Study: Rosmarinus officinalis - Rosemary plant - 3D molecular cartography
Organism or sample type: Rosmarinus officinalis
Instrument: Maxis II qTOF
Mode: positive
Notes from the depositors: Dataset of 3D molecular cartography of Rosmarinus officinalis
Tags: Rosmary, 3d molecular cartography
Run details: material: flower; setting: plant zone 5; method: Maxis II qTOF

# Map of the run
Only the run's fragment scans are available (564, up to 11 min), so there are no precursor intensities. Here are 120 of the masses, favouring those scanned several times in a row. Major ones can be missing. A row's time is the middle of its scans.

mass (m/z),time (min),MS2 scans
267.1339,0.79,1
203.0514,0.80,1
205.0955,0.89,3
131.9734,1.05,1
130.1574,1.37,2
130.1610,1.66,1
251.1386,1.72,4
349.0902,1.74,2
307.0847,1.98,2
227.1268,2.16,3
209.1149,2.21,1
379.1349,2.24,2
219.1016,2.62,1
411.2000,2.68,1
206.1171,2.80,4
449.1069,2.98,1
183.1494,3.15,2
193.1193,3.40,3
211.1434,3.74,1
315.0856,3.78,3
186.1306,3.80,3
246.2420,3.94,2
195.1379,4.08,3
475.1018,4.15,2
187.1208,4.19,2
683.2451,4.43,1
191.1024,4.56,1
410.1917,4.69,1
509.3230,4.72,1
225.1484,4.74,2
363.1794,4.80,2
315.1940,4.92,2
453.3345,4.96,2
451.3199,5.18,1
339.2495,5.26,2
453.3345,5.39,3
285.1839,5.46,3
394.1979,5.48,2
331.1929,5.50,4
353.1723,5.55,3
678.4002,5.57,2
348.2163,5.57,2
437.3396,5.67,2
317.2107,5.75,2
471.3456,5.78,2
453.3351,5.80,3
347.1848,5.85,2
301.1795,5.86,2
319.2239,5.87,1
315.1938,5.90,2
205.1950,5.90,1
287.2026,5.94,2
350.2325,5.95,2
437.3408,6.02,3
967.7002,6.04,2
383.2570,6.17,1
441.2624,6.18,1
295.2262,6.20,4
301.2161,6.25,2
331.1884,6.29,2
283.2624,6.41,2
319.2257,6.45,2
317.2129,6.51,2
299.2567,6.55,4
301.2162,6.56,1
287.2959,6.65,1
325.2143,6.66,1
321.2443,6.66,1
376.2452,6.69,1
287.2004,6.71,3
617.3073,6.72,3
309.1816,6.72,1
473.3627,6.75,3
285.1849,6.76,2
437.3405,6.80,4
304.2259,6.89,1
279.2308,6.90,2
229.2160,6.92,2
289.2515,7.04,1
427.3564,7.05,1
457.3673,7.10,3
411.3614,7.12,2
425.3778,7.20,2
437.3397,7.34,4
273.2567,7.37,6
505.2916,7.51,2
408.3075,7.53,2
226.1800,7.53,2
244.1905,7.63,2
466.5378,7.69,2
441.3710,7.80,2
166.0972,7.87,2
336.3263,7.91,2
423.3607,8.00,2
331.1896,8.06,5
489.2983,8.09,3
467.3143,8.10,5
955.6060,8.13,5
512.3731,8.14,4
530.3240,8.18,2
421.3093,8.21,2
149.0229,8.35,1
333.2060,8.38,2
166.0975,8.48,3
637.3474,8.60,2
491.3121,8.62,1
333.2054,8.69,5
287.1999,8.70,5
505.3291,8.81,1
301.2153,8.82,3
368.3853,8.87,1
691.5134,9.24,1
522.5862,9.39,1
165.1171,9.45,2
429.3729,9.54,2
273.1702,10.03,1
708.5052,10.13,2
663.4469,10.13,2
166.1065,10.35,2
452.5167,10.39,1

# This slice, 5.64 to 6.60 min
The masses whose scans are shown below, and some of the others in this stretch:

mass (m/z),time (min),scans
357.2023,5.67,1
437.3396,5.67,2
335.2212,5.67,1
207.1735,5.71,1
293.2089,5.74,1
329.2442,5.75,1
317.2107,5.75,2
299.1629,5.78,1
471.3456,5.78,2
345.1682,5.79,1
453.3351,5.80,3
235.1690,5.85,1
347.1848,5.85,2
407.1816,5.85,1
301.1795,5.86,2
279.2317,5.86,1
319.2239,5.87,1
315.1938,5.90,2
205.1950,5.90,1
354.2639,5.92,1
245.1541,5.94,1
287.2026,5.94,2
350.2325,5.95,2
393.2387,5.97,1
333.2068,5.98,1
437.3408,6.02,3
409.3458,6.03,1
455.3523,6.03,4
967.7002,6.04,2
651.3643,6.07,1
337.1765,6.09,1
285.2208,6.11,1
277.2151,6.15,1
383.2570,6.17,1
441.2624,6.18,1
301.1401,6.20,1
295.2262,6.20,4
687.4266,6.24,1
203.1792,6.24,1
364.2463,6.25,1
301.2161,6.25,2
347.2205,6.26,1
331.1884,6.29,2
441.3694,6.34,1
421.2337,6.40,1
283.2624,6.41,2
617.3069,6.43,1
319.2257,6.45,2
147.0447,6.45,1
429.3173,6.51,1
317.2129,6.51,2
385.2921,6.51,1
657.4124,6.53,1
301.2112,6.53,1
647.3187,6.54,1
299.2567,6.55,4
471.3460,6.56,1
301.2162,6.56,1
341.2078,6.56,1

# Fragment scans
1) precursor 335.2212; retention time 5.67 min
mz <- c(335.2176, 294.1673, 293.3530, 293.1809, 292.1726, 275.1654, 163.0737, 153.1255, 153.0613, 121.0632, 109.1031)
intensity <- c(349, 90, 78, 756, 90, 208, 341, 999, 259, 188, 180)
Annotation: Tentative composition C20H31O4+. This scan alone may not settle the call. Estimated probability 0.89.

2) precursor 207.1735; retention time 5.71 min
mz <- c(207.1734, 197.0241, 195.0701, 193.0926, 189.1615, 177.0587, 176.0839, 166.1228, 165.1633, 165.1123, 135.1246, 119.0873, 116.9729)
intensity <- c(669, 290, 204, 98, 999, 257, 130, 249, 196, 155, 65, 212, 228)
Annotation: Tentative composition C14H23O+.

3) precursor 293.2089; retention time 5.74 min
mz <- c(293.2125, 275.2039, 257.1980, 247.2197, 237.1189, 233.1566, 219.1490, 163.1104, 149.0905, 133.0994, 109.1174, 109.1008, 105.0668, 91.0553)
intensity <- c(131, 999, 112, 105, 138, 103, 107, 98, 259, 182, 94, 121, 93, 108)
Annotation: Low-mass fragments fit 109.1008 C8H13+.

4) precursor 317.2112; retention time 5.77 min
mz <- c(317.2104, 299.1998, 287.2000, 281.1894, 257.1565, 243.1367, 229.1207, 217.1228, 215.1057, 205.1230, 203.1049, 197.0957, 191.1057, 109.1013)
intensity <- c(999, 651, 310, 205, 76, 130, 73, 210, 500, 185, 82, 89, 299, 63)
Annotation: Tentative composition C20H29O3+. Estimated probability 0.80.

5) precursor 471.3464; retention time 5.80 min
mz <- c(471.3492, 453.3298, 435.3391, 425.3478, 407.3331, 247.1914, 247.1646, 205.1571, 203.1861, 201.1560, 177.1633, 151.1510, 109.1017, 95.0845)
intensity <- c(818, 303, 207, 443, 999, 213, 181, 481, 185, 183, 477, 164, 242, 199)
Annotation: The ion is C30H47O4+. Estimated probability 0.98.

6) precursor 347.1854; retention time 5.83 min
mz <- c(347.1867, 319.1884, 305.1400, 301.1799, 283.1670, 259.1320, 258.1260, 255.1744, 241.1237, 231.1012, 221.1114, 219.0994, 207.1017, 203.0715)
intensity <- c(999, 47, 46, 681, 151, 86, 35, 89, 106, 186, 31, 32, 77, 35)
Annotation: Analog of carnosol (CC(C)c1cc2c(c(O)c1O)C13CCCC(C)(C)C1CC2OC3=O); mass difference +15.9949, +O. That gives C20H26O5 ([M+H]+). Most simply an extra oxygen (hydroxylated or oxidized form), position undetermined. The scaffold is a hypothesis.

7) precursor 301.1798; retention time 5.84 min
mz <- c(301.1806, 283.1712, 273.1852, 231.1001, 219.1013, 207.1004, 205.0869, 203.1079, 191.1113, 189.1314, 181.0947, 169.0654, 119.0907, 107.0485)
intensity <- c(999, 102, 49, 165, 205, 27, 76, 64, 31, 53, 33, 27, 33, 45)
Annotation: Tentative composition C19H25O3+. Estimated probability 0.88.

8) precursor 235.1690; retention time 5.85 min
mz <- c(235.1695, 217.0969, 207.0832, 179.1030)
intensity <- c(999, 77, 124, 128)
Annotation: Tentative composition C15H23O2+. May be an in-source fragment.

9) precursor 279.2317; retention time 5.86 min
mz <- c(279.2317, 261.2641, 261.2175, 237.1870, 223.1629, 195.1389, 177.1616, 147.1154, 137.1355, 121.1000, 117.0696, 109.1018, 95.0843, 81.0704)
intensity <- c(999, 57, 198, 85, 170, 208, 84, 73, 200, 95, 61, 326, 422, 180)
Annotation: The ion is C18H31O2+. Estimated probability 1.00.

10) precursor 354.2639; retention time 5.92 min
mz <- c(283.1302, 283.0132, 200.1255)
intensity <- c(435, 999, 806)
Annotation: The ion is C20H36NO4+. This scan alone may not settle the call. Some main peaks are unassigned, so the spectrum may be mixed.

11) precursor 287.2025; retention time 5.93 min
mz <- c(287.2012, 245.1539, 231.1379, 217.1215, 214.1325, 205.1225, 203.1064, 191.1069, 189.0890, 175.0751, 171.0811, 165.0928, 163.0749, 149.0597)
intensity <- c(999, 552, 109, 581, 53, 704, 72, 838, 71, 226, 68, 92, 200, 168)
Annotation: The ion is C19H27O2+. Estimated probability 0.99. Likely class: Prenol lipids. May be an in-source fragment.

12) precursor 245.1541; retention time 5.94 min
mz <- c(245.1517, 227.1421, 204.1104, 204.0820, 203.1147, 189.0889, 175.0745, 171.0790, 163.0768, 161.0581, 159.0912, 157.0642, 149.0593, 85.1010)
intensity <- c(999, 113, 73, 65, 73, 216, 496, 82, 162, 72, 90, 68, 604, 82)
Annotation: The ion is C16H21O2+. May be an in-source fragment. Estimated probability 1.00.

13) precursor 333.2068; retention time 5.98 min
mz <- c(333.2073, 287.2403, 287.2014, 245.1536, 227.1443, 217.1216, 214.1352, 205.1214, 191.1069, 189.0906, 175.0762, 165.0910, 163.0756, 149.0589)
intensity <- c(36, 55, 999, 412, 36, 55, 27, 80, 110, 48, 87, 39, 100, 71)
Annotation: Level 2: Carnosic acid | C20H28O4 | [M+H]+ | CC(C)c1cc2c(c(O)c1O)C1(C(=O)O)CCCC(C)(C)C1CC2

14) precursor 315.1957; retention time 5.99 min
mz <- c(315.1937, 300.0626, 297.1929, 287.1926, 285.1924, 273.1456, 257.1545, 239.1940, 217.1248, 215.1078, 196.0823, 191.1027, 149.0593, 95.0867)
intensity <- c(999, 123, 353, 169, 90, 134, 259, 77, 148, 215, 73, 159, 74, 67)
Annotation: C20H27O3+; most likely C20H26O3 as [M+H]+. No structure assigned.

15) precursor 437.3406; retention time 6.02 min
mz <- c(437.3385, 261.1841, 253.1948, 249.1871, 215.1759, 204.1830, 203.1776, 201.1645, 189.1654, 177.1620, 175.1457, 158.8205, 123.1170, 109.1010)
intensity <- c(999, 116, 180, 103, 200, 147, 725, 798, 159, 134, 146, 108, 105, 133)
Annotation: The ion is C30H45O2+. Estimated probability 0.94.

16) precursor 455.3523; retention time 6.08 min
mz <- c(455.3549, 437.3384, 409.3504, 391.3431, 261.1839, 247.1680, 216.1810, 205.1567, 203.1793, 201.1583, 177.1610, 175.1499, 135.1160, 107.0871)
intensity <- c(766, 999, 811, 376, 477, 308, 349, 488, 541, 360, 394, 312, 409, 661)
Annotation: The ion is C30H47O3+.

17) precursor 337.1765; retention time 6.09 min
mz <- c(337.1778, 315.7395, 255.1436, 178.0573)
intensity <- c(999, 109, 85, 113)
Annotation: The ion is C20H26NaO3+. Another ion of the same compound would help confirm this.

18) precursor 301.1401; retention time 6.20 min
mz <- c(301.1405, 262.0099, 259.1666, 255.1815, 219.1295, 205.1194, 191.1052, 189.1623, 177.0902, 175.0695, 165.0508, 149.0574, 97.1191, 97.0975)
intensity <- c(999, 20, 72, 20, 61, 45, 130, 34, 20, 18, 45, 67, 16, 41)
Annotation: Tentative composition C16H22NaO4+. Estimated probability 0.57.

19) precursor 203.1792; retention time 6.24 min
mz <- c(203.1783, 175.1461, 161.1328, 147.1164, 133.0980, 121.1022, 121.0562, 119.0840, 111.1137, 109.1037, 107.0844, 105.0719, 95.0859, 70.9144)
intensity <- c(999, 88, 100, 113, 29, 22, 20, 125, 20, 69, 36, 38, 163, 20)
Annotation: The ion is C15H23+. Estimated probability 1.00.

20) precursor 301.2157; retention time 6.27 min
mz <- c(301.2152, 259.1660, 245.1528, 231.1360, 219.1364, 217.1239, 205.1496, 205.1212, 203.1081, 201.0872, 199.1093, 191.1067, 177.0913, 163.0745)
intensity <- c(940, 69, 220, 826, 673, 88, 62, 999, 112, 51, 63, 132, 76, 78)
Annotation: Tentative composition C20H29O2+. Estimated probability 0.73.

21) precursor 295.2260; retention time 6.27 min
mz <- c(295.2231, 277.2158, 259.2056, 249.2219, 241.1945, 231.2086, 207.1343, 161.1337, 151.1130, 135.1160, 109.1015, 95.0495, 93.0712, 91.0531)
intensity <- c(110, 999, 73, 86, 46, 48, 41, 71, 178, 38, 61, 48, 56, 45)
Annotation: C18H31O3+; most likely C18H30O3 as [M+H]+. No structure assigned. This scan alone may not settle the call. Estimated probability 0.74.

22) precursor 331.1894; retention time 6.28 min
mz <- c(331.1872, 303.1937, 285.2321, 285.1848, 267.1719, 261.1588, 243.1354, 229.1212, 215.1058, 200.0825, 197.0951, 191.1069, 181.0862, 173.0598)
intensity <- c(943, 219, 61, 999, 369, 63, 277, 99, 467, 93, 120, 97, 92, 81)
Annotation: C20H26O4, [M+H]+: carnosol or an isomer (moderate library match). CC(C)c1cc2c(c(O)c1O)C13CCCC(C)(C)C1CC2OC3=O

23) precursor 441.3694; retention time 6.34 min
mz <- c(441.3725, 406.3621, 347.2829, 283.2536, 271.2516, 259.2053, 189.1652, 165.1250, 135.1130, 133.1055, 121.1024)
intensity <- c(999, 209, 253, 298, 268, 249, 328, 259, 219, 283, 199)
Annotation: Tentative composition C30H49O2+. This scan alone may not settle the call.

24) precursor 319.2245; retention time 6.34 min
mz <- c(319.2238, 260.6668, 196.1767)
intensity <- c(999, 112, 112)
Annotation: Tentative composition C20H31O3+. This scan alone may not settle the call.

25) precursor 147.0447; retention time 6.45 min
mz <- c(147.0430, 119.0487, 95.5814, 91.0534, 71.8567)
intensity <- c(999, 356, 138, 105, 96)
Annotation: The ion is C9H7O2+. Estimated probability 1.00.

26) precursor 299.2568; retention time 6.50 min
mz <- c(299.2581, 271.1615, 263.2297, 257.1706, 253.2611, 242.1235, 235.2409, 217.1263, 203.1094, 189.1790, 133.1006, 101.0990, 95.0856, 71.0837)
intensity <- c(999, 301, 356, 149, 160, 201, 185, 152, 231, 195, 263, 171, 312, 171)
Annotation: The ion is C18H35O3+. This scan alone may not settle the call. Some main peaks are unassigned, so the spectrum may be mixed.

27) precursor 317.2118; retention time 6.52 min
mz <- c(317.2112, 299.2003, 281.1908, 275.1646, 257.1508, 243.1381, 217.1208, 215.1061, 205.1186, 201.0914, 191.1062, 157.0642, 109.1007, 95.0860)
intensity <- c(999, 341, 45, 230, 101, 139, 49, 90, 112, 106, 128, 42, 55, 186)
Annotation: The ion is C20H29O3+. Estimated probability 0.98.

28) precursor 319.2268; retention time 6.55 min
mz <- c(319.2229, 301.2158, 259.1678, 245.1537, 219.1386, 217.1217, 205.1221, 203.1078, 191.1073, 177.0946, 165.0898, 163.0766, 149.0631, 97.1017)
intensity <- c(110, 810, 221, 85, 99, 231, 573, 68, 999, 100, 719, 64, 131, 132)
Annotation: The ion is C20H31O3+. Estimated probability 1.00.

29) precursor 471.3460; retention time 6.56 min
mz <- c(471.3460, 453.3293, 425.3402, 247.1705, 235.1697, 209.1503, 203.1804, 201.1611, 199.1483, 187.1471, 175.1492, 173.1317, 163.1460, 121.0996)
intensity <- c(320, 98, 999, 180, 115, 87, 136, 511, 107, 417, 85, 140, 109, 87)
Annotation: The ion is C30H47O4+. Estimated probability 0.99.

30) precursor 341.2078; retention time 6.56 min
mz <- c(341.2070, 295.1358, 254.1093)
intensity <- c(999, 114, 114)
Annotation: The ion is C20H30NaO3+. Another ion of the same compound would help confirm this.

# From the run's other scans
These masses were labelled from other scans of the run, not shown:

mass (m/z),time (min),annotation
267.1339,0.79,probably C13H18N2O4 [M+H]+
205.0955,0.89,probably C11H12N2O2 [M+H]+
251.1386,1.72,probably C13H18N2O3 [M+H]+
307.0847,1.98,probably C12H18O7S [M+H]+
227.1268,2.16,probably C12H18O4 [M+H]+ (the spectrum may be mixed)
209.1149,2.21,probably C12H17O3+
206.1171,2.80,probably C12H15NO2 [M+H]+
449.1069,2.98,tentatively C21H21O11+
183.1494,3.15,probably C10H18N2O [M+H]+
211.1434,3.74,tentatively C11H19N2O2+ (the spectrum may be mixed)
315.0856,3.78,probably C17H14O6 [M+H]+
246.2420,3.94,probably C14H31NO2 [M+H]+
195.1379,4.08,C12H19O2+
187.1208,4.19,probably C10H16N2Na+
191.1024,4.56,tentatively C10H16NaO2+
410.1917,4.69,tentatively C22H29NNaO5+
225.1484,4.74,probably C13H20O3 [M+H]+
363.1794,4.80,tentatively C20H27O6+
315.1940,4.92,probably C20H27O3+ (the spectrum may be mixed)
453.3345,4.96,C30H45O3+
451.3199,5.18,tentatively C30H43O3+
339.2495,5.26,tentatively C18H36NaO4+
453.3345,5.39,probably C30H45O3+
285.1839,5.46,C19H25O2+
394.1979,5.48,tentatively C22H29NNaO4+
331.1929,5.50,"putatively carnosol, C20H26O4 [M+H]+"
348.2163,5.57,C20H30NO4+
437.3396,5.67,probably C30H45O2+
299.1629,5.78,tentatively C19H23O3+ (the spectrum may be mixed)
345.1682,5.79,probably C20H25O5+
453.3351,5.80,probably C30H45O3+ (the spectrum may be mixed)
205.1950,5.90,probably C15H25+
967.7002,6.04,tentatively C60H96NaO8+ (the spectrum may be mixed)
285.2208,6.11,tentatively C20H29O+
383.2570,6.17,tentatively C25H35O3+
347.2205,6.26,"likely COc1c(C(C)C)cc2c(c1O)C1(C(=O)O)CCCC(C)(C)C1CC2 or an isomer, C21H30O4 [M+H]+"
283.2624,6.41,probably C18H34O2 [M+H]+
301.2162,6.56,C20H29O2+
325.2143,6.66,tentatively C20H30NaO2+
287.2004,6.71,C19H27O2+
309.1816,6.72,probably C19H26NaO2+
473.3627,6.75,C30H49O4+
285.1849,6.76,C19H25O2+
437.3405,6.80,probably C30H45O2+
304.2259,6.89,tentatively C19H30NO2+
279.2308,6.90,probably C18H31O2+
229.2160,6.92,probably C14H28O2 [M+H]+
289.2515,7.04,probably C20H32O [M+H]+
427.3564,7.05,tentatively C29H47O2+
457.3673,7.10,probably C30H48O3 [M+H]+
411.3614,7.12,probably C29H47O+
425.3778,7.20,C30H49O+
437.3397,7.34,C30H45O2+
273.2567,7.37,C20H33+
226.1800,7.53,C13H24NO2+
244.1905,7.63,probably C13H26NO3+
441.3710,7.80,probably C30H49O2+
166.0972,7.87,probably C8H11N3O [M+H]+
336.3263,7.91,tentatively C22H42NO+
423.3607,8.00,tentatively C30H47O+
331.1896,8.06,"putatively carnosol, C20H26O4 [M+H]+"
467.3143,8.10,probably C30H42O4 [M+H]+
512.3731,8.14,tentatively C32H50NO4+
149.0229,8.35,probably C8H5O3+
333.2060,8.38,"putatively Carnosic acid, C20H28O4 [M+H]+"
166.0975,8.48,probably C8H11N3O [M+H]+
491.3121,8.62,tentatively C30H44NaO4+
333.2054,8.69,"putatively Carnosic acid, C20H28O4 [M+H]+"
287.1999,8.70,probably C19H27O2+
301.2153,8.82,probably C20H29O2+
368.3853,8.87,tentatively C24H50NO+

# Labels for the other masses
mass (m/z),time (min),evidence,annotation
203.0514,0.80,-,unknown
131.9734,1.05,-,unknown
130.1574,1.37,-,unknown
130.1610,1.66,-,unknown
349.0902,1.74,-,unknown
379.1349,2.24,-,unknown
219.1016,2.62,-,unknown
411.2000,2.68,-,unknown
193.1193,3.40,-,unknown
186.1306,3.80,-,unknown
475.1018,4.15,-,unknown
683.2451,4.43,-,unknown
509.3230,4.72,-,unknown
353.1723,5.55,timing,probably [M+Na]+ of the molecule that gives 331.1929 (putatively carnosol)
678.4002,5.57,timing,probably [2M+NH4]+ of the molecule that gives 331.1929 (putatively carnosol)
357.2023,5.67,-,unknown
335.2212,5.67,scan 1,tentatively C20H31O4+
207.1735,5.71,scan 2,tentatively C14H23O+
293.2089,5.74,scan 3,unknown
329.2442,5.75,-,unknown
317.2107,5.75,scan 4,tentatively C20H29O3+
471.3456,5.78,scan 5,C30H47O4+
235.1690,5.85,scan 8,tentatively C15H23O2+
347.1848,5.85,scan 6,probably C20H26O5 [M+H]+
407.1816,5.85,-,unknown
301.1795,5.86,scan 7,tentatively C19H25O3+
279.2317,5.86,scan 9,C18H31O2+
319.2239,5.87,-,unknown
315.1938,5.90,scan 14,probably C20H26O3 [M+H]+
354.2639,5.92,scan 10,probably C20H36NO4+ (the spectrum may be mixed)
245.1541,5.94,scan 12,C16H21O2+
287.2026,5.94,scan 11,C19H27O2+
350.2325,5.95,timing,probably [M+NH4]+ of the molecule that gives 333.2068 (putatively Carnosic acid)
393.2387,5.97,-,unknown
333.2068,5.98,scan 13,"putatively Carnosic acid, C20H28O4 [M+H]+"
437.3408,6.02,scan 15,C30H45O2+
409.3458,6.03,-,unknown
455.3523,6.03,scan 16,probably C30H47O3+
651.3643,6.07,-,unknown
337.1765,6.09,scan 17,probably C20H26NaO3+
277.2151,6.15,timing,probably [M+H-H2O]+ of the molecule that gives 295.2262 (C18H30O3)
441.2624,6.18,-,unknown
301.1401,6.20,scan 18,tentatively C16H22NaO4+
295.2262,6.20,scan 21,probably C18H30O3 [M+H]+
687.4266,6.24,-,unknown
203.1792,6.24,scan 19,C15H23+
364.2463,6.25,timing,probably [M+NH4]+ of the molecule that gives 347.2205 (C21H30O4)
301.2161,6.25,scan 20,tentatively C20H29O2+
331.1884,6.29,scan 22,"tentatively carnosol or an isomer, C20H26O4 [M+H]+"
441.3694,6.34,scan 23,tentatively C30H49O2+
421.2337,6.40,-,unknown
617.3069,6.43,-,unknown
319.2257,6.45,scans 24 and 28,tentatively C20H31O3+
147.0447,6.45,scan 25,C9H7O2+
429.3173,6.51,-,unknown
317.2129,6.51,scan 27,C20H29O3+
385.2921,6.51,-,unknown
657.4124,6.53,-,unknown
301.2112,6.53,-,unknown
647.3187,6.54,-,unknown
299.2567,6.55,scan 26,probably C18H35O3+ (the spectrum may be mixed)
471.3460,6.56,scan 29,C30H47O4+
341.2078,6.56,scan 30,probably C20H30NaO3+
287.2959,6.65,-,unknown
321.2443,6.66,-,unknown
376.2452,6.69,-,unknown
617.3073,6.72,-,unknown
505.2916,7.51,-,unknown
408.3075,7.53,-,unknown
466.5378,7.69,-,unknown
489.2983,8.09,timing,probably [M+Na]+ of the molecule that gives 467.3143 (C30H42O4)
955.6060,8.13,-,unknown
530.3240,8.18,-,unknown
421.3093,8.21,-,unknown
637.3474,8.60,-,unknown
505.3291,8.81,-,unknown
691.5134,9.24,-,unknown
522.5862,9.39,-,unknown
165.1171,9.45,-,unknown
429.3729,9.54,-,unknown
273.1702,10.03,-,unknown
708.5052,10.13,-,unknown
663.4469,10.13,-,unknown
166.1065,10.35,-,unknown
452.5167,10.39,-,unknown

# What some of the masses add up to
- At 5.50 min, 3 masses probably come from one molecule, putatively carnosol (C20H26O4): 331.1929 [M+H]+, 353.1723 [M+Na]+ and 678.4002 [2M+NH4]+.
- At 5.98 min, 2 masses probably come from one molecule, putatively Carnosic acid (C20H28O4): 333.2068 [M+H]+ and 350.2325 [M+NH4]+.
- At 6.20 min, 2 masses probably come from one molecule, C18H30O3: 295.2262 [M+H]+ and 277.2151 [M+H-H2O]+.
- At 6.26 min, 2 masses probably come from one molecule, likely COc1c(C(C)C)cc2c(c1O)C1(C(=O)O)CCCC(C)(C)C1CC2 or an isomer (C21H30O4): 347.2205 [M+H]+ and 364.2463 [M+NH4]+.
- At 8.10 min, 2 masses probably come from one molecule, C30H42O4: 467.3143 [M+H]+ and 489.2983 [M+Na]+.